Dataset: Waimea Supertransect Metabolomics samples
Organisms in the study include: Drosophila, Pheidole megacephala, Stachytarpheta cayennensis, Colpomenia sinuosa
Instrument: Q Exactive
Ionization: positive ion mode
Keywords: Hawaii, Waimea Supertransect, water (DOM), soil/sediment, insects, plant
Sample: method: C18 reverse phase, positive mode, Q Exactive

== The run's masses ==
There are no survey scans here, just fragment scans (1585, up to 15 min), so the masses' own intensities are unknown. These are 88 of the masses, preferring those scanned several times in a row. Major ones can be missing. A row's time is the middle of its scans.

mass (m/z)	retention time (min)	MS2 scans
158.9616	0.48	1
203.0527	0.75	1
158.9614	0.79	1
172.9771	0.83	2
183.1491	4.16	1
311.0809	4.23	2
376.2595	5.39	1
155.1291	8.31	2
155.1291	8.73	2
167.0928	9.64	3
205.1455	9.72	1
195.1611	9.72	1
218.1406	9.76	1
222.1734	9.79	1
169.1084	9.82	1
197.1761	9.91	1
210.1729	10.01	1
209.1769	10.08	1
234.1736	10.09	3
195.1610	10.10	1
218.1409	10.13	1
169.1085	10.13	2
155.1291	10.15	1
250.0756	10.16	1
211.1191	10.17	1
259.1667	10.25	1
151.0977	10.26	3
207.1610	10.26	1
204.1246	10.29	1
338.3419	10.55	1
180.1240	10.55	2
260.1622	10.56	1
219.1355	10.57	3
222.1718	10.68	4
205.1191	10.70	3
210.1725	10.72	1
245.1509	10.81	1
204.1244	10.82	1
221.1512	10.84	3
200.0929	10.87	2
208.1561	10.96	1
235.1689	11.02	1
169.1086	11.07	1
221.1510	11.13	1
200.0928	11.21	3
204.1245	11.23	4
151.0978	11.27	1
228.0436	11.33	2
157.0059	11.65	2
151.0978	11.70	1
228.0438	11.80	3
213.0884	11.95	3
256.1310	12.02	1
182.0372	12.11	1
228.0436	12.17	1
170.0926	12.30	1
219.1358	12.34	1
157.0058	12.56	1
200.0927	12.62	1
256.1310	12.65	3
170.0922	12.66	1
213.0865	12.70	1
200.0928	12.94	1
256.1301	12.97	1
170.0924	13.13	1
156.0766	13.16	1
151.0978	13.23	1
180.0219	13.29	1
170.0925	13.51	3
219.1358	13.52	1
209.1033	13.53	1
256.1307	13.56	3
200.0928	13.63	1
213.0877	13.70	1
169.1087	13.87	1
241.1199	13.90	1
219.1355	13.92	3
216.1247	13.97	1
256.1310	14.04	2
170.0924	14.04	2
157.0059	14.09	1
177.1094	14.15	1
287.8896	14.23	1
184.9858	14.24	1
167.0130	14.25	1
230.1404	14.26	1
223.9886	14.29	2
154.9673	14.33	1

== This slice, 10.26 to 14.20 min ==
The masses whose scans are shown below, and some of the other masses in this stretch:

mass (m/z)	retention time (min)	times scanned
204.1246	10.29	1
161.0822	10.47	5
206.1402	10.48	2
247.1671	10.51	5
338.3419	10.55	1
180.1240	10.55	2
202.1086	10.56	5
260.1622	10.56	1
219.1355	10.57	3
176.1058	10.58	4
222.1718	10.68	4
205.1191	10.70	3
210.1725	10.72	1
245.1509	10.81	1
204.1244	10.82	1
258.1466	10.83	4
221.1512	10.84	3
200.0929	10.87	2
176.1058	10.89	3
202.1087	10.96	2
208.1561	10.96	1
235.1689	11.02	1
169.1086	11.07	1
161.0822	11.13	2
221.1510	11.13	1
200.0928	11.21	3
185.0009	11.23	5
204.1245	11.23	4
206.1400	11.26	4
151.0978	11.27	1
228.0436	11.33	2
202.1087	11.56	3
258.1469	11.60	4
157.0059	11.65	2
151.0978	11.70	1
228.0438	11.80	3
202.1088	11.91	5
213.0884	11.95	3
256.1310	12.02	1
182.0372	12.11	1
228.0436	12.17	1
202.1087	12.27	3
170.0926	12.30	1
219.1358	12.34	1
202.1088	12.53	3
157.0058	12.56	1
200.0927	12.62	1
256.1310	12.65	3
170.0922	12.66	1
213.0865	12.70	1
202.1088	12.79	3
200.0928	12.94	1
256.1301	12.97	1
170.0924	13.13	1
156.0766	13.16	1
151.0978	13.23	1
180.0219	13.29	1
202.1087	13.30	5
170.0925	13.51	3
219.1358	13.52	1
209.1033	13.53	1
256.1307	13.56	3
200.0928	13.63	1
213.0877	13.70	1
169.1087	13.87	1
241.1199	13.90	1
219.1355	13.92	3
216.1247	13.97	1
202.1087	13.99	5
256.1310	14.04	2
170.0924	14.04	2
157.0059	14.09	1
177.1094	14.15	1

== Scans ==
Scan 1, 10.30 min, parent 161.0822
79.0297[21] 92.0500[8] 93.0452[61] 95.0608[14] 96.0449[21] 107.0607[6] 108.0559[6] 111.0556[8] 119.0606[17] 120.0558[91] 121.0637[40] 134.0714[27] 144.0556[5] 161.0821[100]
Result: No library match. Formula: undetermined. Low-mass fragments fit 96.0449 C5H6NO+, 93.0452 C5H5N2+, 92.0500 C6H6N+, 79.0297 C4H3N2+.

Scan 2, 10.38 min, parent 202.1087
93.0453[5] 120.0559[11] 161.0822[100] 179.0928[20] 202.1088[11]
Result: Precursor ion composition C9H16NO4+; no structure assigned.
Peak formulas, by exact mass:
202.1088 C9H16NO4+ precursor
161.0822 C7H13O4+

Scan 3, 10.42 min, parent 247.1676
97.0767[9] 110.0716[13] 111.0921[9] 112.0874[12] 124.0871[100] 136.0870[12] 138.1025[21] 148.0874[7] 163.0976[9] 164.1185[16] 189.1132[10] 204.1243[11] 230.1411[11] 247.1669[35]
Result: Tentative composition C12H19N6+. This scan alone may not settle the call. (p = 0.73).
Peak formulas, by exact mass:
247.1669 C12H19N6+ precursor
230.1411 C12H16N5+
148.0874 C8H10N3+
112.0874 C5H10N3+
111.0921 C6H11N2+
110.0716 C5H8N3+
97.0767 C5H9N2+

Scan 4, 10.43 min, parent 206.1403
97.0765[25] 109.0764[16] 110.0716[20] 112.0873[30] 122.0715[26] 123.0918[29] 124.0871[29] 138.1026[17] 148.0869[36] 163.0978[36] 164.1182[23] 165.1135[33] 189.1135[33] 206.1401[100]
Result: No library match. Formula: undetermined. Precursor loses NH3 to 189.1135. Low-mass fragments fit 165.1135 C7H17O4+, 163.0978 C7H15O4+, 112.0873 C5H10N3+, 97.0765 C5H9N2+.

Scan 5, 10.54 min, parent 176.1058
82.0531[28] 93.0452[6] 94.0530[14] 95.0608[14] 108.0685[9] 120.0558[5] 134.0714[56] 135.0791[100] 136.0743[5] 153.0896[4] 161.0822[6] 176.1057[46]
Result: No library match. Formula: undetermined. Low-mass fragments fit 161.0822 C7H13O4+.

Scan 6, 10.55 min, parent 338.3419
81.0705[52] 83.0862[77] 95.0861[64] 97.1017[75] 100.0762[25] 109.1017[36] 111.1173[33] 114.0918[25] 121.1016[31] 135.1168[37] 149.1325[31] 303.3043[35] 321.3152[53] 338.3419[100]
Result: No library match. Formula: undetermined. Precursor loses NH3 to 321.3152, H2O + NH3 to 303.3043. Low-mass fragments fit 114.0918 C6H12NO+, 111.1173 C8H15+, 109.1017 C8H13+, 100.0762 C5H10NO+, 97.1017 C7H13+, 95.0861 C7H11+, 83.0862 C6H11+, 81.0705 C6H9+.

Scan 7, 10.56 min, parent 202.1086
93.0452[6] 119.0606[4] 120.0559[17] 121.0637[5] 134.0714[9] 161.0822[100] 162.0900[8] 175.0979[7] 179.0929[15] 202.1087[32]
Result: Level 4: C9H16NO4+.
Peak formulas, by exact mass:
202.1087 C9H16NO4+ precursor
175.0979 C8H15O4+
161.0822 C7H13O4+

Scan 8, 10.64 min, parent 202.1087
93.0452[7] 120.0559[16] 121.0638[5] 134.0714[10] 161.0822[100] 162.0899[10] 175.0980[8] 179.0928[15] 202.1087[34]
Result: Precursor ion composition C9H16NO4+; no structure assigned.
Peak formulas, by exact mass:
202.1087 C9H16NO4+ precursor
175.0980 C8H15O4+
161.0822 C7H13O4+

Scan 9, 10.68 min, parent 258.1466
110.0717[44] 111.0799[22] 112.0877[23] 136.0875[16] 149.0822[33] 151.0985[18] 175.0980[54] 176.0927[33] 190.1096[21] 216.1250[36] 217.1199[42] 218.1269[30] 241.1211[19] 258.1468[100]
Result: Best formula C11H19N3O4 as [M+H]+; not identified further.
Peak formulas, by exact mass:
258.1468 C11H20N3O4+ precursor
241.1211 C11H17N2O4+
217.1199 C9H17N2O4+
216.1250 C10H18NO4+
190.1096 C8H16NO4+
176.0927 C7H14NO4+
175.0980 C8H15O4+
151.0985 C6H15O4+
149.0822 C6H13O4+
112.0877 C5H10N3+
110.0717 C5H8N3+

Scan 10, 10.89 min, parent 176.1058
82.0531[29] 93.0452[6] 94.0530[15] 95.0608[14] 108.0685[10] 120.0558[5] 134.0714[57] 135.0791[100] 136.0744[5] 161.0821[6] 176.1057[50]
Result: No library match. Formula: undetermined. Low-mass fragments fit 161.0821 C7H13O4+.

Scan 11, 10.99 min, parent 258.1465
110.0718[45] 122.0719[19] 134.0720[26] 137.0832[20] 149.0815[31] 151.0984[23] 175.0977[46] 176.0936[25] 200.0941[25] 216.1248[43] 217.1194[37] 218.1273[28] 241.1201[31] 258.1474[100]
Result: Ion C11H20N3O4+; neutral C11H19N3O4, RDBE 4; structure open.
Peak formulas, by exact mass:
258.1474 C11H20N3O4+ precursor
241.1201 C11H17N2O4+
217.1194 C9H17N2O4+
216.1248 C10H18NO4+
200.0941 C9H14NO4+
176.0936 C7H14NO4+
175.0977 C8H15O4+
151.0984 C6H15O4+
149.0815 C6H13O4+
110.0718 C5H8N3+

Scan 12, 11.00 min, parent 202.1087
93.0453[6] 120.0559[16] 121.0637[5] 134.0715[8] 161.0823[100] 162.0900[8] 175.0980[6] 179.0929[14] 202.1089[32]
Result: Formula only (level 4): ion C9H16NO4+; adduct uncertain.
Peak formulas, by exact mass:
202.1089 C9H16NO4+ precursor
175.0980 C8H15O4+
161.0823 C7H13O4+

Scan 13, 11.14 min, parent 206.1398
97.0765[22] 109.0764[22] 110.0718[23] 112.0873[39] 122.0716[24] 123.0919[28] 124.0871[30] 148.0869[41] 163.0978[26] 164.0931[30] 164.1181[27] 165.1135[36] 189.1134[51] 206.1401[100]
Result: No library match. Formula: undetermined. Precursor loses NH3 to 189.1134, C3H6 to 164.0931. Low-mass fragments fit 165.1135 C7H17O4+, 164.0931 C6H14NO4+, 163.0978 C7H15O4+, 112.0873 C5H10N3+, 110.0718 C5H8N3+, 109.0764 C6H9N2+, 97.0765 C5H9N2+. Commonly read as 110.0718 (histidine immonium), though other structures fit.

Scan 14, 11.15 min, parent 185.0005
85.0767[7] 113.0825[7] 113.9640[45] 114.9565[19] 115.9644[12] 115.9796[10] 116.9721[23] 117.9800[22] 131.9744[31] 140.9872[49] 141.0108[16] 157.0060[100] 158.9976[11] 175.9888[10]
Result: Reads as inorganic or metal-containing ion. (p = 0.80)

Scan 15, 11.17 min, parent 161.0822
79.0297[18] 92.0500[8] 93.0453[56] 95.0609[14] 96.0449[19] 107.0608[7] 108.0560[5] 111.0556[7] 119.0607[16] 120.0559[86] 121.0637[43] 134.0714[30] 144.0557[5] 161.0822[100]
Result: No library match. Formula: undetermined. Low-mass fragments fit 108.0560 C5H6N3+, 107.0608 C6H7N2+, 96.0449 C5H6NO+, 95.0609 C5H7N2+, 93.0453 C5H5N2+, 92.0500 C6H6N+, 79.0297 C4H3N2+.

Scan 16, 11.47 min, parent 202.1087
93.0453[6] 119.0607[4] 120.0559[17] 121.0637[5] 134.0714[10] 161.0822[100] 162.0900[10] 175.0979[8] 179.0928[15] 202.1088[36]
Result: Precursor ion composition C9H16NO4+; no structure assigned.
Peak formulas, by exact mass:
202.1088 C9H16NO4+ precursor
175.0979 C8H15O4+
161.0822 C7H13O4+

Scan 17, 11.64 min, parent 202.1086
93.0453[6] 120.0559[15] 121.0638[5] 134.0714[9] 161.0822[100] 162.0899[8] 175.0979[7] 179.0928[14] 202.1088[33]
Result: Level 4: C9H16NO4+.
Peak formulas, by exact mass:
202.1088 C9H16NO4+ precursor
175.0979 C8H15O4+
161.0822 C7H13O4+

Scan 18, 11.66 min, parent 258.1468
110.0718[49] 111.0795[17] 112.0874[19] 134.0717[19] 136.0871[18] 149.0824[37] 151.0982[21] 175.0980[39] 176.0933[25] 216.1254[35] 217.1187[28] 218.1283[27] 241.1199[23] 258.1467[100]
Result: Ion C11H20N3O4+; neutral C11H19N3O4, RDBE 4; structure open.
Peak formulas, by exact mass:
258.1467 C11H20N3O4+ precursor
241.1199 C11H17N2O4+
216.1254 C10H18NO4+
176.0933 C7H14NO4+
175.0980 C8H15O4+
151.0982 C6H15O4+
149.0824 C6H13O4+
112.0874 C5H10N3+
110.0718 C5H8N3+

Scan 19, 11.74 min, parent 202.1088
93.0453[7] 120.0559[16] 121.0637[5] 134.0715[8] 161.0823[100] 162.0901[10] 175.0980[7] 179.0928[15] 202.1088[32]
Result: Level 4: C9H16NO4+.
Peak formulas, by exact mass:
202.1088 C9H16NO4+ precursor
175.0980 C8H15O4+
161.0823 C7H13O4+

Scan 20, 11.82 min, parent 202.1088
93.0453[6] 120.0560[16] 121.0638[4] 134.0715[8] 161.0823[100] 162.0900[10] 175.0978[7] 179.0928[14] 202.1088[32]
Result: Level 4: C9H16NO4+.
Peak formulas, by exact mass:
202.1088 C9H16NO4+ precursor
175.0978 C8H15O4+
161.0823 C7H13O4+

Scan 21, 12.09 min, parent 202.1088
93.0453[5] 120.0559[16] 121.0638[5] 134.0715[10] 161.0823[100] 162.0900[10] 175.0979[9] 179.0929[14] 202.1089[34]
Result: Precursor ion composition C9H16NO4+; no structure assigned.
Peak formulas, by exact mass:
202.1089 C9H16NO4+ precursor
175.0979 C8H15O4+
161.0823 C7H13O4+

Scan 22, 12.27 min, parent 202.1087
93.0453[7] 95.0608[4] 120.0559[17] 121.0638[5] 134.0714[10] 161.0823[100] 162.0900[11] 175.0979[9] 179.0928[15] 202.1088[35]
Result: Formula only (level 4): ion C9H16NO4+; adduct uncertain.
Peak formulas, by exact mass:
202.1088 C9H16NO4+ precursor
175.0979 C8H15O4+
161.0823 C7H13O4+

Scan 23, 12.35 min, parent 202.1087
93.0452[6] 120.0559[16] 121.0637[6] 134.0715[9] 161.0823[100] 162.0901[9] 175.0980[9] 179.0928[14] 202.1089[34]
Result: Formula only (level 4): ion C9H16NO4+; adduct uncertain.
Peak formulas, by exact mass:
202.1089 C9H16NO4+ precursor
175.0980 C8H15O4+
161.0823 C7H13O4+

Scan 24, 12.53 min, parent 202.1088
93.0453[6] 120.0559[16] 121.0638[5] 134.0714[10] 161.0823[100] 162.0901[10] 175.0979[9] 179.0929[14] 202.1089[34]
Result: Formula only (level 4): ion C9H16NO4+; adduct uncertain.
Peak formulas, by exact mass:
202.1089 C9H16NO4+ precursor
175.0979 C8H15O4+
161.0823 C7H13O4+

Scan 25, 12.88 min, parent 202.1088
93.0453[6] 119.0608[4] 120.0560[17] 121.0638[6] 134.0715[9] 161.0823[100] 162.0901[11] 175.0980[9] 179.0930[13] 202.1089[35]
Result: Level 4: C9H16NO4+.
Peak formulas, by exact mass:
202.1089 C9H16NO4+ precursor
175.0980 C8H15O4+
161.0823 C7H13O4+

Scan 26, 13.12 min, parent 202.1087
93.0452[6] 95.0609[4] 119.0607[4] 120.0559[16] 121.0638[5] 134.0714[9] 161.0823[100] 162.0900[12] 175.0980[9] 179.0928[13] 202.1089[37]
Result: The ion is best explained as C9H16NO4+.
Peak formulas, by exact mass:
202.1089 C9H16NO4+ precursor
175.0980 C8H15O4+
161.0823 C7H13O4+

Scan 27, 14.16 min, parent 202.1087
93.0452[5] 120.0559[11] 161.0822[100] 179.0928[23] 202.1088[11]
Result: Precursor ion composition C9H16NO4+; no structure assigned.
Peak formulas, by exact mass:
202.1088 C9H16NO4+ precursor
161.0822 C7H13O4+

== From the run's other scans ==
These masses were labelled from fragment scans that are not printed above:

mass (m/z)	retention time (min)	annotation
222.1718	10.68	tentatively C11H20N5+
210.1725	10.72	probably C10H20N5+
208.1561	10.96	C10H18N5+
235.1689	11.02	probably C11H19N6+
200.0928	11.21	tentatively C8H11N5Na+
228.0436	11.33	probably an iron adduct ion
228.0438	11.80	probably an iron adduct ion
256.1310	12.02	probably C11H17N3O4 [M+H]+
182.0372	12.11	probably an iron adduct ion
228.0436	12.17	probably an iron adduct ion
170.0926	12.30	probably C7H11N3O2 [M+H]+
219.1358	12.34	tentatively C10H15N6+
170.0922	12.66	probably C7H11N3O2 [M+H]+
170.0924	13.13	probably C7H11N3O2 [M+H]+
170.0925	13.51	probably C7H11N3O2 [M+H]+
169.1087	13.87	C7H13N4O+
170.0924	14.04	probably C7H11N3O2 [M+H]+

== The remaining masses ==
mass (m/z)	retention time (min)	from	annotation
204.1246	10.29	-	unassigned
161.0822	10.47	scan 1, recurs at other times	unassigned (perhaps background, or a peak's tail)
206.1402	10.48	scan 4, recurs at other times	unassigned (perhaps background, or a peak's tail)
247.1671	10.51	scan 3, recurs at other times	tentatively C12H19N6+ (perhaps background, or a peak's tail)
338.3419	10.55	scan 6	unassigned
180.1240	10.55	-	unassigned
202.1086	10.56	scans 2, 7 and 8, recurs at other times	C9H16NO4+ (perhaps background, or a peak's tail)
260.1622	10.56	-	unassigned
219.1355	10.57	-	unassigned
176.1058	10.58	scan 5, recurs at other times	unassigned (perhaps background, or a peak's tail)
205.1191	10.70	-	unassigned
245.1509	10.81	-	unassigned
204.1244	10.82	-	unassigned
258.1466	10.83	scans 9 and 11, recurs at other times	probably C11H19N3O4 [M+H]+ (perhaps background, or a peak's tail)
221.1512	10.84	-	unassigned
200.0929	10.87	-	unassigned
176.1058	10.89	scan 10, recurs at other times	unassigned (perhaps background, or a peak's tail)
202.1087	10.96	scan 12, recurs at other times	C9H16NO4+ (perhaps background, or a peak's tail)
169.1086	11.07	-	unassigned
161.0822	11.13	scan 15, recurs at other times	unassigned (perhaps background, or a peak's tail)
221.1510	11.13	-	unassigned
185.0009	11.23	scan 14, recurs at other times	probably an inorganic or metal-containing ion (perhaps background, or a peak's tail)
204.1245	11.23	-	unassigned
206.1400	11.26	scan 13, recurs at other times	unassigned (perhaps background, or a peak's tail)
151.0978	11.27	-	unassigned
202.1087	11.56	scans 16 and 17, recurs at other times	C9H16NO4+ (perhaps background, or a peak's tail)
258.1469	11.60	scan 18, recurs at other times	C11H20N3O4+ (perhaps background, or a peak's tail)
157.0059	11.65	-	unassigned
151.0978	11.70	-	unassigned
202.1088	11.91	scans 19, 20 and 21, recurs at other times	C9H16NO4+ (perhaps background, or a peak's tail)
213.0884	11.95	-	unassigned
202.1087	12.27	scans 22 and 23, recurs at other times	C9H16NO4+ (perhaps background, or a peak's tail)
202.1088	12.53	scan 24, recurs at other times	C9H16NO4+ (perhaps background, or a peak's tail)
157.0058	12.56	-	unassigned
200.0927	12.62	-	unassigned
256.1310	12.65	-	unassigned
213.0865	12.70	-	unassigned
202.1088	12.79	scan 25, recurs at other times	C9H16NO4+ (perhaps background, or a peak's tail)
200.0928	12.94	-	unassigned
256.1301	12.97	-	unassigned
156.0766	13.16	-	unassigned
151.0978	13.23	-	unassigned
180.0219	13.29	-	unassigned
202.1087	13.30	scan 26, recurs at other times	C9H16NO4+ (perhaps background, or a peak's tail)
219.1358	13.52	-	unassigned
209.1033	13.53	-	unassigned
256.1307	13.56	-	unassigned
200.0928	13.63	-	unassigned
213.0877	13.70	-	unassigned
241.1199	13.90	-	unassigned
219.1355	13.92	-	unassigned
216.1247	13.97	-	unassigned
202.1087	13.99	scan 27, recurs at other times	C9H16NO4+ (perhaps background, or a peak's tail)
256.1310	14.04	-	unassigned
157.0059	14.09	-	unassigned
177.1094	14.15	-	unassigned